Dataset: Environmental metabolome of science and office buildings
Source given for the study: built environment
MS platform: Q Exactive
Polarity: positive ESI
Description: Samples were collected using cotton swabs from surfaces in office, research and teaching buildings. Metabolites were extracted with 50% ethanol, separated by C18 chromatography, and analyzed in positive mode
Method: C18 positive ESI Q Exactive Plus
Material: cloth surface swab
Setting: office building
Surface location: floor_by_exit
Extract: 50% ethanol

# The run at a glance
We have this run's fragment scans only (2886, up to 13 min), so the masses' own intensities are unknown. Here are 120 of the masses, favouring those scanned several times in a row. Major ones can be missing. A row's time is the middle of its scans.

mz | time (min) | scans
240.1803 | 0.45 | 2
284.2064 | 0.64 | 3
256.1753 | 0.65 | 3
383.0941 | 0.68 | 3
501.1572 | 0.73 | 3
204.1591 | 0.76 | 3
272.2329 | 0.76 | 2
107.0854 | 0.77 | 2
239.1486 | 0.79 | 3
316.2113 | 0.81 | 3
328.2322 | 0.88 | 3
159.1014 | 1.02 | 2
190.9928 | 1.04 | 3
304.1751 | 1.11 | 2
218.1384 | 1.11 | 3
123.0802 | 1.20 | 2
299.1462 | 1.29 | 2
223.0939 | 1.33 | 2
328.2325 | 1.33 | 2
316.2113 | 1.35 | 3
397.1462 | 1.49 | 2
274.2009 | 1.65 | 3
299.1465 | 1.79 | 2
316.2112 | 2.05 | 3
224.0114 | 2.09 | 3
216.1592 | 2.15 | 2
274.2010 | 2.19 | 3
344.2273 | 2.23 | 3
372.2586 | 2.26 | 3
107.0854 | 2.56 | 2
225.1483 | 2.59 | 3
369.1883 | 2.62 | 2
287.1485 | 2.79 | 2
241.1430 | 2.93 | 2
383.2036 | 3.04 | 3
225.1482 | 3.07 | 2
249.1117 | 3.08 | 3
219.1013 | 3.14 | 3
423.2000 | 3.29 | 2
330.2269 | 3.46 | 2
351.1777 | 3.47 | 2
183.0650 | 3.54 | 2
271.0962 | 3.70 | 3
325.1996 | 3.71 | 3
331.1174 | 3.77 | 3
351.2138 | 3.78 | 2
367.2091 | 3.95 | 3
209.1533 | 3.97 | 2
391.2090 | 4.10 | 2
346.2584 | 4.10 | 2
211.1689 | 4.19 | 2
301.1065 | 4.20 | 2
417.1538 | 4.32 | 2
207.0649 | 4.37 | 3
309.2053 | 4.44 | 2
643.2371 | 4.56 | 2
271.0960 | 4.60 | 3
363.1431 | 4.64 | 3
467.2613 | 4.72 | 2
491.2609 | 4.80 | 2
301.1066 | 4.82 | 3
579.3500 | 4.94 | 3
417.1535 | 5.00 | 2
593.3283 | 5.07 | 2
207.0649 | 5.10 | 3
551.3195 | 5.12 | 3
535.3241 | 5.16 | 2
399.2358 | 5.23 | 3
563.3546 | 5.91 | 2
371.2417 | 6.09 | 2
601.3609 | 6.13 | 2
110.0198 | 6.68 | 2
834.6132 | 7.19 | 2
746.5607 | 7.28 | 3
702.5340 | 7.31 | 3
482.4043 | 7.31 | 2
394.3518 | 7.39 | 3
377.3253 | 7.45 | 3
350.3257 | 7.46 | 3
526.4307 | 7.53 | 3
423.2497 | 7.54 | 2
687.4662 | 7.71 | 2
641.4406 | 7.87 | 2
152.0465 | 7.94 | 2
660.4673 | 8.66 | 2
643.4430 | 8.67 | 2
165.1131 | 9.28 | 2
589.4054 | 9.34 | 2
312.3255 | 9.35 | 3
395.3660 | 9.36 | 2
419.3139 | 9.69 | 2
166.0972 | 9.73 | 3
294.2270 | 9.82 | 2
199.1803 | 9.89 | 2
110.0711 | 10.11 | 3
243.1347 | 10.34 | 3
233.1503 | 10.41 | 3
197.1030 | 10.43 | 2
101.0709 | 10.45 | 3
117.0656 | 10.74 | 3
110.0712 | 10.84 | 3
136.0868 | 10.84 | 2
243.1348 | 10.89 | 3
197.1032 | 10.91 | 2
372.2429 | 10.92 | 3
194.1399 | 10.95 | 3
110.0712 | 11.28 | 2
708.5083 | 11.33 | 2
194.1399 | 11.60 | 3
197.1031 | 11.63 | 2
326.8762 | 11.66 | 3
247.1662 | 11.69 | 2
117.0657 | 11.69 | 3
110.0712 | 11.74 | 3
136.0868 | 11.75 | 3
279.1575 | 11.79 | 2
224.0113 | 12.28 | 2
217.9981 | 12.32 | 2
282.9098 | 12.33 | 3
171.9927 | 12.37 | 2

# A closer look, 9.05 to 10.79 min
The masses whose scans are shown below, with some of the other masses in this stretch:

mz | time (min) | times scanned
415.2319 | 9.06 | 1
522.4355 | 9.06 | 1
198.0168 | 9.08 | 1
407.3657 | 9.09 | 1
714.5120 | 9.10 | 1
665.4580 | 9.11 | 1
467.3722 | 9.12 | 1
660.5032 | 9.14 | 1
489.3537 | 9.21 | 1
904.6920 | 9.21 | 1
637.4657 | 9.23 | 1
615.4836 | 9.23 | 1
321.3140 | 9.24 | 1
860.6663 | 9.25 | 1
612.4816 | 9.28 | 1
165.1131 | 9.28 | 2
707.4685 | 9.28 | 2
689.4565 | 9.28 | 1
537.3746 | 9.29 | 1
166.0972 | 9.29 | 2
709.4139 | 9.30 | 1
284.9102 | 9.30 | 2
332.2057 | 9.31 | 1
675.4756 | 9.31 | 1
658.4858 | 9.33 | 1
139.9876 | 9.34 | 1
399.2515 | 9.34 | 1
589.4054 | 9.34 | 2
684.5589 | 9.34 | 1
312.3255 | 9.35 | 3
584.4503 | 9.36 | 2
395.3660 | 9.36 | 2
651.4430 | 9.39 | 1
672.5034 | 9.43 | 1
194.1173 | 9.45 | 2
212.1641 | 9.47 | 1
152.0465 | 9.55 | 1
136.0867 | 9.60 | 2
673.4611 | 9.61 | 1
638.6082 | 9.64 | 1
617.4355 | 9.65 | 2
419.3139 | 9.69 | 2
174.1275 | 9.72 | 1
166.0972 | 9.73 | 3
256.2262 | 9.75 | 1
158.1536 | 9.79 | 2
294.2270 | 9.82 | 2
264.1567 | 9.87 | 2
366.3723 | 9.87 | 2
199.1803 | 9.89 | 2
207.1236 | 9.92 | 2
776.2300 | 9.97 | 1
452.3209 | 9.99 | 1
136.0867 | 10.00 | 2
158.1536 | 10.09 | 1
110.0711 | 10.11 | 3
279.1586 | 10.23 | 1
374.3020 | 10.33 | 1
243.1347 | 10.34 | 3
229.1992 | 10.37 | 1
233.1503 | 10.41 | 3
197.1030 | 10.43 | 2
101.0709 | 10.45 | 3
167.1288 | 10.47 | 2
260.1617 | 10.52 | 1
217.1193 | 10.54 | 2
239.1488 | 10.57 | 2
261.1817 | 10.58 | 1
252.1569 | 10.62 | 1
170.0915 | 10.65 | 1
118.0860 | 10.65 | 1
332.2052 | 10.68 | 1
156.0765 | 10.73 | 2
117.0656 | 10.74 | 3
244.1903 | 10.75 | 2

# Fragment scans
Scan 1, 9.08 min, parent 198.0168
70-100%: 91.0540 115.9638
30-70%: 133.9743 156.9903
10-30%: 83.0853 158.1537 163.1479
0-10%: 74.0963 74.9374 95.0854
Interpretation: No formula scored well. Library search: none.

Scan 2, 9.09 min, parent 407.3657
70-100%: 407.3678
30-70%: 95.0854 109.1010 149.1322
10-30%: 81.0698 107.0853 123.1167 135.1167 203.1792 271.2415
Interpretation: Ion formula probably C30H47+.
Fragment ions:
  m/z 407.3678 C30H47+ precursor
  m/z 271.2415 C20H31+
  m/z 203.1792 C15H23+
  m/z 149.1322 C11H17+
  m/z 135.1167 C10H15+
  m/z 123.1167 C9H15+
  m/z 109.1010 C8H13+
  m/z 107.0853 C8H11+
  m/z 95.0854 C7H11+
  m/z 81.0698 C6H9+

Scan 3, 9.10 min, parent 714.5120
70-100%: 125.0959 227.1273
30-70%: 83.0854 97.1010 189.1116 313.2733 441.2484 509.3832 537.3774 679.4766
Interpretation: Ion formula probably C39H72NO10+.
Fragment ions:
  m/z 679.4766 C39H67O9+ (loss of H2O + NH3)
  m/z 537.3774 C31H53O7+
  m/z 509.3832 C30H53O6+
  m/z 441.2484 C23H37O8+
  m/z 313.2733 C19H37O3+
  m/z 227.1273 C12H19O4+
  m/z 189.1116 C9H17O4+
  m/z 97.1010 C7H13+
  m/z 83.0854 C6H11+

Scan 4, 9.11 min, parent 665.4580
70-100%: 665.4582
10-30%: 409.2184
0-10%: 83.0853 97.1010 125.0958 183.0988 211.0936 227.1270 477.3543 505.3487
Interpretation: Ion formula probably C36H66NaO9+.
Fragment ions:
  m/z 665.4582 C36H66NaO9+ precursor
  m/z 505.3487 C28H50NaO6+
  m/z 477.3543 C27H50NaO5+
  m/z 409.2184 C20H34NaO7+
  m/z 227.1270 C12H19O4+
  m/z 211.0936 C9H16NaO4+
  m/z 183.0988 C8H16NaO3+
  m/z 97.1010 C7H13+
  m/z 83.0853 C6H11+

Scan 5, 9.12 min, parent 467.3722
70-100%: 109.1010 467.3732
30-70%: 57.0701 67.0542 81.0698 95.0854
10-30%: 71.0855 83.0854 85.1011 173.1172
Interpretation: Ion formula probably C28H51O5+.
Fragment ions:
  m/z 467.3732 C28H51O5+ precursor
  m/z 173.1172 C9H17O3+
  m/z 109.1010 C8H13+
  m/z 95.0854 C7H11+
  m/z 85.1011 C6H13+
  m/z 83.0854 C6H11+
  m/z 81.0698 C6H9+
  m/z 71.0855 C5H11+
  m/z 67.0542 C5H7+
  m/z 57.0701 C4H9+

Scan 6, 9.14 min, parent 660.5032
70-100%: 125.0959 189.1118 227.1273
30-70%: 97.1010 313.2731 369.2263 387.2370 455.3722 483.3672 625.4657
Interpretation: Ion formula probably C36H70NO9+.
Fragment ions:
  m/z 625.4657 C36H65O8+ (loss of H2O + NH3)
  m/z 483.3672 C28H51O6+
  m/z 455.3722 C27H51O5+
  m/z 387.2370 C20H35O7+
  m/z 313.2731 C19H37O3+
  m/z 227.1273 C12H19O4+
  m/z 189.1118 C9H17O4+
  m/z 97.1010 C7H13+

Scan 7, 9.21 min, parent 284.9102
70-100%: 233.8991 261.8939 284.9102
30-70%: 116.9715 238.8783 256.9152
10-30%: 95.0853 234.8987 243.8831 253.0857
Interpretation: Reads as inorganic or metal-containing ion.

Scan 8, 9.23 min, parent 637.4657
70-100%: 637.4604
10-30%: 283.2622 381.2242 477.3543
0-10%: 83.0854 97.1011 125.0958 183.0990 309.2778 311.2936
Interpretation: Ion formula probably C35H66NaO8+.
Fragment ions:
  m/z 637.4604 C35H66NaO8+ precursor
  m/z 477.3543 C27H50NaO5+
  m/z 381.2242 C19H34NaO6+
  m/z 311.2936 C20H39O2+
  m/z 309.2778 C20H37O2+
  m/z 283.2622 C18H35O2+
  m/z 183.0990 C8H16NaO3+
  m/z 97.1011 C7H13+
  m/z 83.0854 C6H11+

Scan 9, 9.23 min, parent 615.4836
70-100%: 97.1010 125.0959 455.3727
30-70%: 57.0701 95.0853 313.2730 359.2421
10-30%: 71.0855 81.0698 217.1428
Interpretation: Ion formula probably C35H67O8+.
Fragment ions:
  m/z 455.3727 C27H51O5+
  m/z 359.2421 C19H35O6+
  m/z 313.2730 C19H37O3+
  m/z 217.1428 C11H21O4+
  m/z 97.1010 C7H13+
  m/z 95.0853 C7H11+
  m/z 81.0698 C6H9+
  m/z 71.0855 C5H11+
  m/z 57.0701 C4H9+

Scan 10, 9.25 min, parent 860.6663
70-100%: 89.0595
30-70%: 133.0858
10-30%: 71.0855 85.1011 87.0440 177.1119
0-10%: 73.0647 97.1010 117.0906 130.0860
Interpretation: Tentatively CCCCCCCCCCCCCCCCCCOCCOCCOCCOCCOCCOCCOCCOCCOCCOCCOCCOCCOCCO or a related isomer (C44H90O14, [M+NH4]+).
Fragment ions:
  m/z 177.1119 C8H17O4+
  m/z 133.0858 C6H13O3+
  m/z 117.0906 C6H13O2+
  m/z 97.1010 C7H13+
  m/z 89.0595 C4H9O2+
  m/z 87.0440 C4H7O2+
  m/z 85.1011 C6H13+
  m/z 73.0647 C4H9O+
  m/z 71.0855 C5H11+

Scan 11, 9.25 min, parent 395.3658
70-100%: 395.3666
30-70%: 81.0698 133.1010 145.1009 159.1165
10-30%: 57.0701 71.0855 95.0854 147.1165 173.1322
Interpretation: Likely formula C29H50O2 ([M+H-2H2O]+, ion C29H47+). Likely class: Steroids and steroid derivatives.
Fragment ions:
  m/z 395.3666 C29H47+ precursor
  m/z 173.1322 C13H17+
  m/z 159.1165 C12H15+
  m/z 147.1165 C11H15+
  m/z 145.1009 C11H13+
  m/z 133.1010 C10H13+
  m/z 95.0854 C7H11+
  m/z 81.0698 C6H9+
  m/z 71.0855 C5H11+
  m/z 57.0701 C4H9+

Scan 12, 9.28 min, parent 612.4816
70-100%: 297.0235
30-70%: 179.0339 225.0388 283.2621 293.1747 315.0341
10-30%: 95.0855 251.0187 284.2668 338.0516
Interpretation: Ion formula probably C35H66NO7+. This scan alone may not settle the call.
Fragment ions:
  m/z 293.1747 C17H25O4+
  m/z 283.2621 C18H35O2+
  m/z 225.0388 C10H9O6+
  m/z 179.0339 C9H7O4+
  m/z 95.0855 C7H11+

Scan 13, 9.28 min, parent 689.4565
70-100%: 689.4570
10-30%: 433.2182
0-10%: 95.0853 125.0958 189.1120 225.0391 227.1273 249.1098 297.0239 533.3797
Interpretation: Low-mass fragments fit 95.0853 C7H11+. No formula scored well. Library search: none.

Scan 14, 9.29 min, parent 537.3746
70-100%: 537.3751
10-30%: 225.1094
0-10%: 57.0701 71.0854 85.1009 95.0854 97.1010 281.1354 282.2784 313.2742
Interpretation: Ion formula probably C29H54NaO7+.
Fragment ions:
  m/z 537.3751 C29H54NaO7+ precursor
  m/z 313.2742 C19H37O3+
  m/z 281.1354 C13H22NaO5+
  m/z 225.1094 C10H18NaO4+
  m/z 97.1010 C7H13+
  m/z 95.0854 C7H11+
  m/z 85.1009 C6H13+
  m/z 71.0854 C5H11+
  m/z 57.0701 C4H9+

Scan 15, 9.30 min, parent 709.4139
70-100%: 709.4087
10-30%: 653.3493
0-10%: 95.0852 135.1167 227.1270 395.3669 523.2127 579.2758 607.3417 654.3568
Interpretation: Low-mass fragments fit 135.1167 C10H15+, 95.0852 C7H11+. No formula scored well. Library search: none.

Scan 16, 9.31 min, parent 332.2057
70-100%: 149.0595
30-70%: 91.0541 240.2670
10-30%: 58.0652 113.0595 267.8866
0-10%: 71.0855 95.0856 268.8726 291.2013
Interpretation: Ion formula probably C16H30NO6+. The call may need more than this one scan.
Fragment ions:
  m/z 149.0595 C9H9O2+
  m/z 113.0595 C6H9O2+
  m/z 95.0856 C7H11+
  m/z 91.0541 C7H7+
  m/z 71.0855 C5H11+
  m/z 58.0652 C3H8N+

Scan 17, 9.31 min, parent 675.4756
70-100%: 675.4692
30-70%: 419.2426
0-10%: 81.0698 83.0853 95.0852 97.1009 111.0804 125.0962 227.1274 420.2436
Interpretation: Low-mass fragments fit 111.0804 C7H11O+, 97.1009 C7H13+, 95.0852 C7H11+, 83.0853 C6H11+, 81.0698 C6H9+. No formula scored well. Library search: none.

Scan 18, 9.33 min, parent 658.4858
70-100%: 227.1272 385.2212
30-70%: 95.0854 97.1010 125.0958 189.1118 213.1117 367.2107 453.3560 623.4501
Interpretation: Ion formula probably C36H68NO9+.
Fragment ions:
  m/z 623.4501 C36H63O8+ (loss of H2O + NH3)
  m/z 453.3560 C27H49O5+
  m/z 385.2212 C20H33O7+
  m/z 227.1272 C12H19O4+
  m/z 213.1117 C11H17O4+
  m/z 189.1118 C9H17O4+
  m/z 97.1010 C7H13+
  m/z 95.0854 C7H11+

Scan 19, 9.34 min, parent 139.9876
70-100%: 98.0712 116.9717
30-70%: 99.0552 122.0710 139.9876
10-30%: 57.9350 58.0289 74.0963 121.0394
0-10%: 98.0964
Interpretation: No formula scored well. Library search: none.

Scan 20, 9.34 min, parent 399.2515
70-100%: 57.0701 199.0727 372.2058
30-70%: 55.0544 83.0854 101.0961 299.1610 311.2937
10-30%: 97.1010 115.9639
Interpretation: Likely Tri(butoxyethyl)phosphate, CCCCOCCOP(=O)(OCCOCCCC)OCCOCCCC (C18H39O7P, [M+H]+). Likely class: Organic phosphoric acids and derivatives.
Candidates for C18H39O7P [M+H]+, with the chance of each:
  90% Tri(butoxyethyl)phosphate, CCCCOCCOP(=O)(OCCOCCCC)OCCOCCCC
  10% none of these
Fragment ions:
  m/z 299.1610 C12H28O6P+ (*OP(=O)(OCCOCCCC)OCCOCCCC)
  m/z 199.0727 C6H16O5P+
  m/z 101.0961 C6H13O+ (*CCOCCCC)
  m/z 97.1010 C7H13+
  m/z 83.0854 C6H11+
  m/z 57.0701 C4H9+ (*CCCC)
  m/z 55.0544 C4H7+

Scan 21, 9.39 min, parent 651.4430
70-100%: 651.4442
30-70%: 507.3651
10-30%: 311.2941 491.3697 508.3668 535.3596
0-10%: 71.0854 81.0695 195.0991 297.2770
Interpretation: Low-mass fragments fit 81.0695 C6H9+, 71.0854 C5H11+. No formula scored well. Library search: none.

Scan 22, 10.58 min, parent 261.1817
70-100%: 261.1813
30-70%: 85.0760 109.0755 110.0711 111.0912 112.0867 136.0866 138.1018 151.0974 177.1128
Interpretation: Ranked ion formulas (unconfirmed): C13H21N6+, score 0.71. Assuming C13H21N6+: assigned product ions: 151.0974 C7H11N4+, 138.1018 C7H12N3+, 136.0866 C7H10N3+, 112.0867 C5H10N3+, 111.0912 C6H11N2+, 110.0711 C5H8N3+, 109.0755 C6H9N2+, 85.0760 C4H9N2+. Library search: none.

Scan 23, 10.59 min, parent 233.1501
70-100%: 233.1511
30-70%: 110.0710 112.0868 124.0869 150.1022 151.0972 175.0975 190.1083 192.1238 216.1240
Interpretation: Ion formula probably C11H17N6+. Another ion of the same compound would help confirm this.
Fragment ions:
  m/z 233.1511 C11H17N6+ precursor
  m/z 216.1240 C11H14N5+ (loss of NH3)
  m/z 192.1238 C9H14N5+ (loss of C2H3N)
  m/z 190.1083 C9H12N5+ (loss of C2H5N)
  m/z 175.0975 C9H11N4+ (loss of C2H6N2)
  m/z 151.0972 C7H11N4+ (loss of C4H6N2)
  m/z 150.1022 C8H12N3+ (loss of C3H5N3)
  m/z 124.0869 C6H10N3+
  m/z 112.0868 C5H10N3+
  m/z 110.0710 C5H8N3+

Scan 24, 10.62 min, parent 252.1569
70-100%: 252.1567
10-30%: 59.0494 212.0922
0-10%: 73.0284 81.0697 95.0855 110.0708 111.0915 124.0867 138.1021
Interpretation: Low-mass fragments fit 95.0855 C7H11+, 81.0697 C6H9+, 73.0284 C3H5O2+, 59.0494 C3H7O+. No formula scored well. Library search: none.

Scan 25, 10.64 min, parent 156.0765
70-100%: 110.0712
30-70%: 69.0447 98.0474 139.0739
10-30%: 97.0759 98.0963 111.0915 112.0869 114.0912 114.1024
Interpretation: Likely histidine, NC(Cc1c[nH]cn1)C(=O)O (C6H9N3O2, [M+H]+).
Candidates for C6H9N3O2 [M+H]+, with the chance of each:
  76% histidine, NC(Cc1c[nH]cn1)C(=O)O
  24% none of these
Fragment ions:
  m/z 139.0739 C6H9N3O+•
  m/z 112.0869 C5H10N3+ (loss of CO2)
  m/z 110.0712 C5H8N3+ histidine immonium
  m/z 97.0759 C5H9N2+ (loss of CHNO2)
  m/z 69.0447 C3H5N2+ (loss of C3H5NO2)

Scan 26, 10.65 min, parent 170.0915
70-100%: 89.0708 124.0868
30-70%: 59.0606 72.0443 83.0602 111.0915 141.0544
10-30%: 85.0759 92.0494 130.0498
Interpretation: Losses from the precursor: CH2O2 to 124.0868. Low-mass fragments fit 124.0868 C6H10N3+, 111.0915 C6H11N2+, 92.0494 C6H6N+, 89.0708 C3H9N2O+, 85.0759 C4H9N2+, 83.0602 C4H7N2+, 72.0443 C3H6NO+, 59.0606 C2H7N2+. No formula scored well. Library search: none.

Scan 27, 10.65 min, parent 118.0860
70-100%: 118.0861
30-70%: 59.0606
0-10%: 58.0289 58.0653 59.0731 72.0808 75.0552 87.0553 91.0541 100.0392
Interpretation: Ion formula C5H12NO2+; adduct and structure open.

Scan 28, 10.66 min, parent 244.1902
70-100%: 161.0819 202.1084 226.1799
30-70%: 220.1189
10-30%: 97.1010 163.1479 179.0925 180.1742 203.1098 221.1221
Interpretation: Likely formula C13H25NO3 ([M+H]+, ion C13H26NO3+). Much of the strong signal is not assigned to this ion.

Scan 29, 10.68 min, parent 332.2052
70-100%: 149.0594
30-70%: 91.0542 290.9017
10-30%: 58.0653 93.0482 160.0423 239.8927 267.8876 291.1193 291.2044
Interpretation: Low-mass fragments fit 91.0542 C7H7+, 58.0653 C3H8N+. No formula scored well. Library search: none.

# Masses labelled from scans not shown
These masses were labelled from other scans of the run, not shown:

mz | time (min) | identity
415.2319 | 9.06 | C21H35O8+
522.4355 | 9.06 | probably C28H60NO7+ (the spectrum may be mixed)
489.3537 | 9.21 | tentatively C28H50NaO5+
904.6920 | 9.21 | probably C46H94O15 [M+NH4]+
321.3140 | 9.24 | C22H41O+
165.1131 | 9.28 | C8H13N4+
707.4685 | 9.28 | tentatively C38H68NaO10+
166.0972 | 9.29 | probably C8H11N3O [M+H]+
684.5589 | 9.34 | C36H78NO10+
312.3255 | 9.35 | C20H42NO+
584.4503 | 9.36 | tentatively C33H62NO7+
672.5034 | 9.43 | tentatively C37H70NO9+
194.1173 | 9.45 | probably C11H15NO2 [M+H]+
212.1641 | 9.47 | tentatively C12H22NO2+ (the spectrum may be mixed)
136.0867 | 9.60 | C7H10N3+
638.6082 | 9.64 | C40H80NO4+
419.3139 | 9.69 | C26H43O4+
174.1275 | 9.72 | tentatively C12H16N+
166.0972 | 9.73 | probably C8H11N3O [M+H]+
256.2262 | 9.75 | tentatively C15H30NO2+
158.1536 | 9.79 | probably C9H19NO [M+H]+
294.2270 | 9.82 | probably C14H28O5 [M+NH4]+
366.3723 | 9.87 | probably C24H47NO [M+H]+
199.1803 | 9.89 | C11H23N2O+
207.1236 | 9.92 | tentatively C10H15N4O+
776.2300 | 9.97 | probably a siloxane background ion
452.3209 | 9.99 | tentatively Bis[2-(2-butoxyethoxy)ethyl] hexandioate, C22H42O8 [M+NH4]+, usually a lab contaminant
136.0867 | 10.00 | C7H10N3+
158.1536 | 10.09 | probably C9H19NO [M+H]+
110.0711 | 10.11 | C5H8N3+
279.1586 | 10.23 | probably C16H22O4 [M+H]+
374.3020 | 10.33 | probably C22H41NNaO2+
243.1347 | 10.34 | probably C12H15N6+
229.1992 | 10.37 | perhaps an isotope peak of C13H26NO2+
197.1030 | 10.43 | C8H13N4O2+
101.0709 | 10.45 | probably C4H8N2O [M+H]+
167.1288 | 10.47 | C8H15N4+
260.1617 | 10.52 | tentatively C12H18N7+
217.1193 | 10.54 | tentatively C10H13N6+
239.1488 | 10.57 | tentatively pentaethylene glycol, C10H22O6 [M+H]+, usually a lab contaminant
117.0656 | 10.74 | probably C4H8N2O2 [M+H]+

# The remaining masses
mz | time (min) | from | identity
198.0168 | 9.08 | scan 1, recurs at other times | unlabelled (perhaps background, or a peak's tail)
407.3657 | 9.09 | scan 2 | tentatively C30H47+
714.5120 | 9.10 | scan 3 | tentatively C39H72NO10+
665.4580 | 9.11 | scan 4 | tentatively C36H66NaO9+
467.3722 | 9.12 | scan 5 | tentatively C28H51O5+
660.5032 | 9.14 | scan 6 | tentatively C36H70NO9+
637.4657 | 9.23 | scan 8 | tentatively C35H66NaO8+
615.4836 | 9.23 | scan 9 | tentatively C35H67O8+
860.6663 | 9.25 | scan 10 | tentatively CCCCCCCCCCCCCCCCCCOCCOCCOCCOCCOCCOCCOCCOCCOCCOCCOCCOCCOCCO or an isomer, C44H90O14 [M+NH4]+, usually a lab contaminant
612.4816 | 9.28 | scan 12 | tentatively C35H66NO7+
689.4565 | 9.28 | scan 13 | unlabelled
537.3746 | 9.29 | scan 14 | tentatively C29H54NaO7+
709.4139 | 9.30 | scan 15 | unlabelled
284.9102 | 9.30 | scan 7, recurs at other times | probably an inorganic or metal-containing ion (perhaps background, or a peak's tail)
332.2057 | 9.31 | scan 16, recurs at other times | tentatively C16H30NO6+ (perhaps background, or a peak's tail)
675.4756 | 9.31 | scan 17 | unlabelled
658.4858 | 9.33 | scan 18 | tentatively C36H68NO9+
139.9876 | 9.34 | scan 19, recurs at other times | unlabelled (perhaps background, or a peak's tail)
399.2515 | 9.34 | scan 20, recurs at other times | likely Tri(butoxyethyl)phosphate, C18H39O7P [M+H]+, usually a lab contaminant (perhaps background, or a peak's tail)
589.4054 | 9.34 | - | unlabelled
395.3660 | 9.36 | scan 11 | probably C29H50O2 [M+H-2H2O]+
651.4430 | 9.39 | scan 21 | unlabelled
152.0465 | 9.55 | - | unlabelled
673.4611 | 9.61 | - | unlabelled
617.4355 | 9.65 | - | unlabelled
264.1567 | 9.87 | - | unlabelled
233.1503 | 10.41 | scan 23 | tentatively C11H17N6+
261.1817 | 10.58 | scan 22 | unlabelled
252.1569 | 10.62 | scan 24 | unlabelled
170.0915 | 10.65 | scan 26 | unlabelled
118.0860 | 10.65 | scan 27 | probably C5H12NO2+
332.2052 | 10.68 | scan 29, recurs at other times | unlabelled (perhaps background, or a peak's tail)
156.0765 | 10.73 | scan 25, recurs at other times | likely histidine, C6H9N3O2 [M+H]+ (perhaps background, or a peak's tail)
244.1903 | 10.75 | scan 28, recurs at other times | probably C13H25NO3 [M+H]+ (the spectrum may be mixed) (perhaps background, or a peak's tail)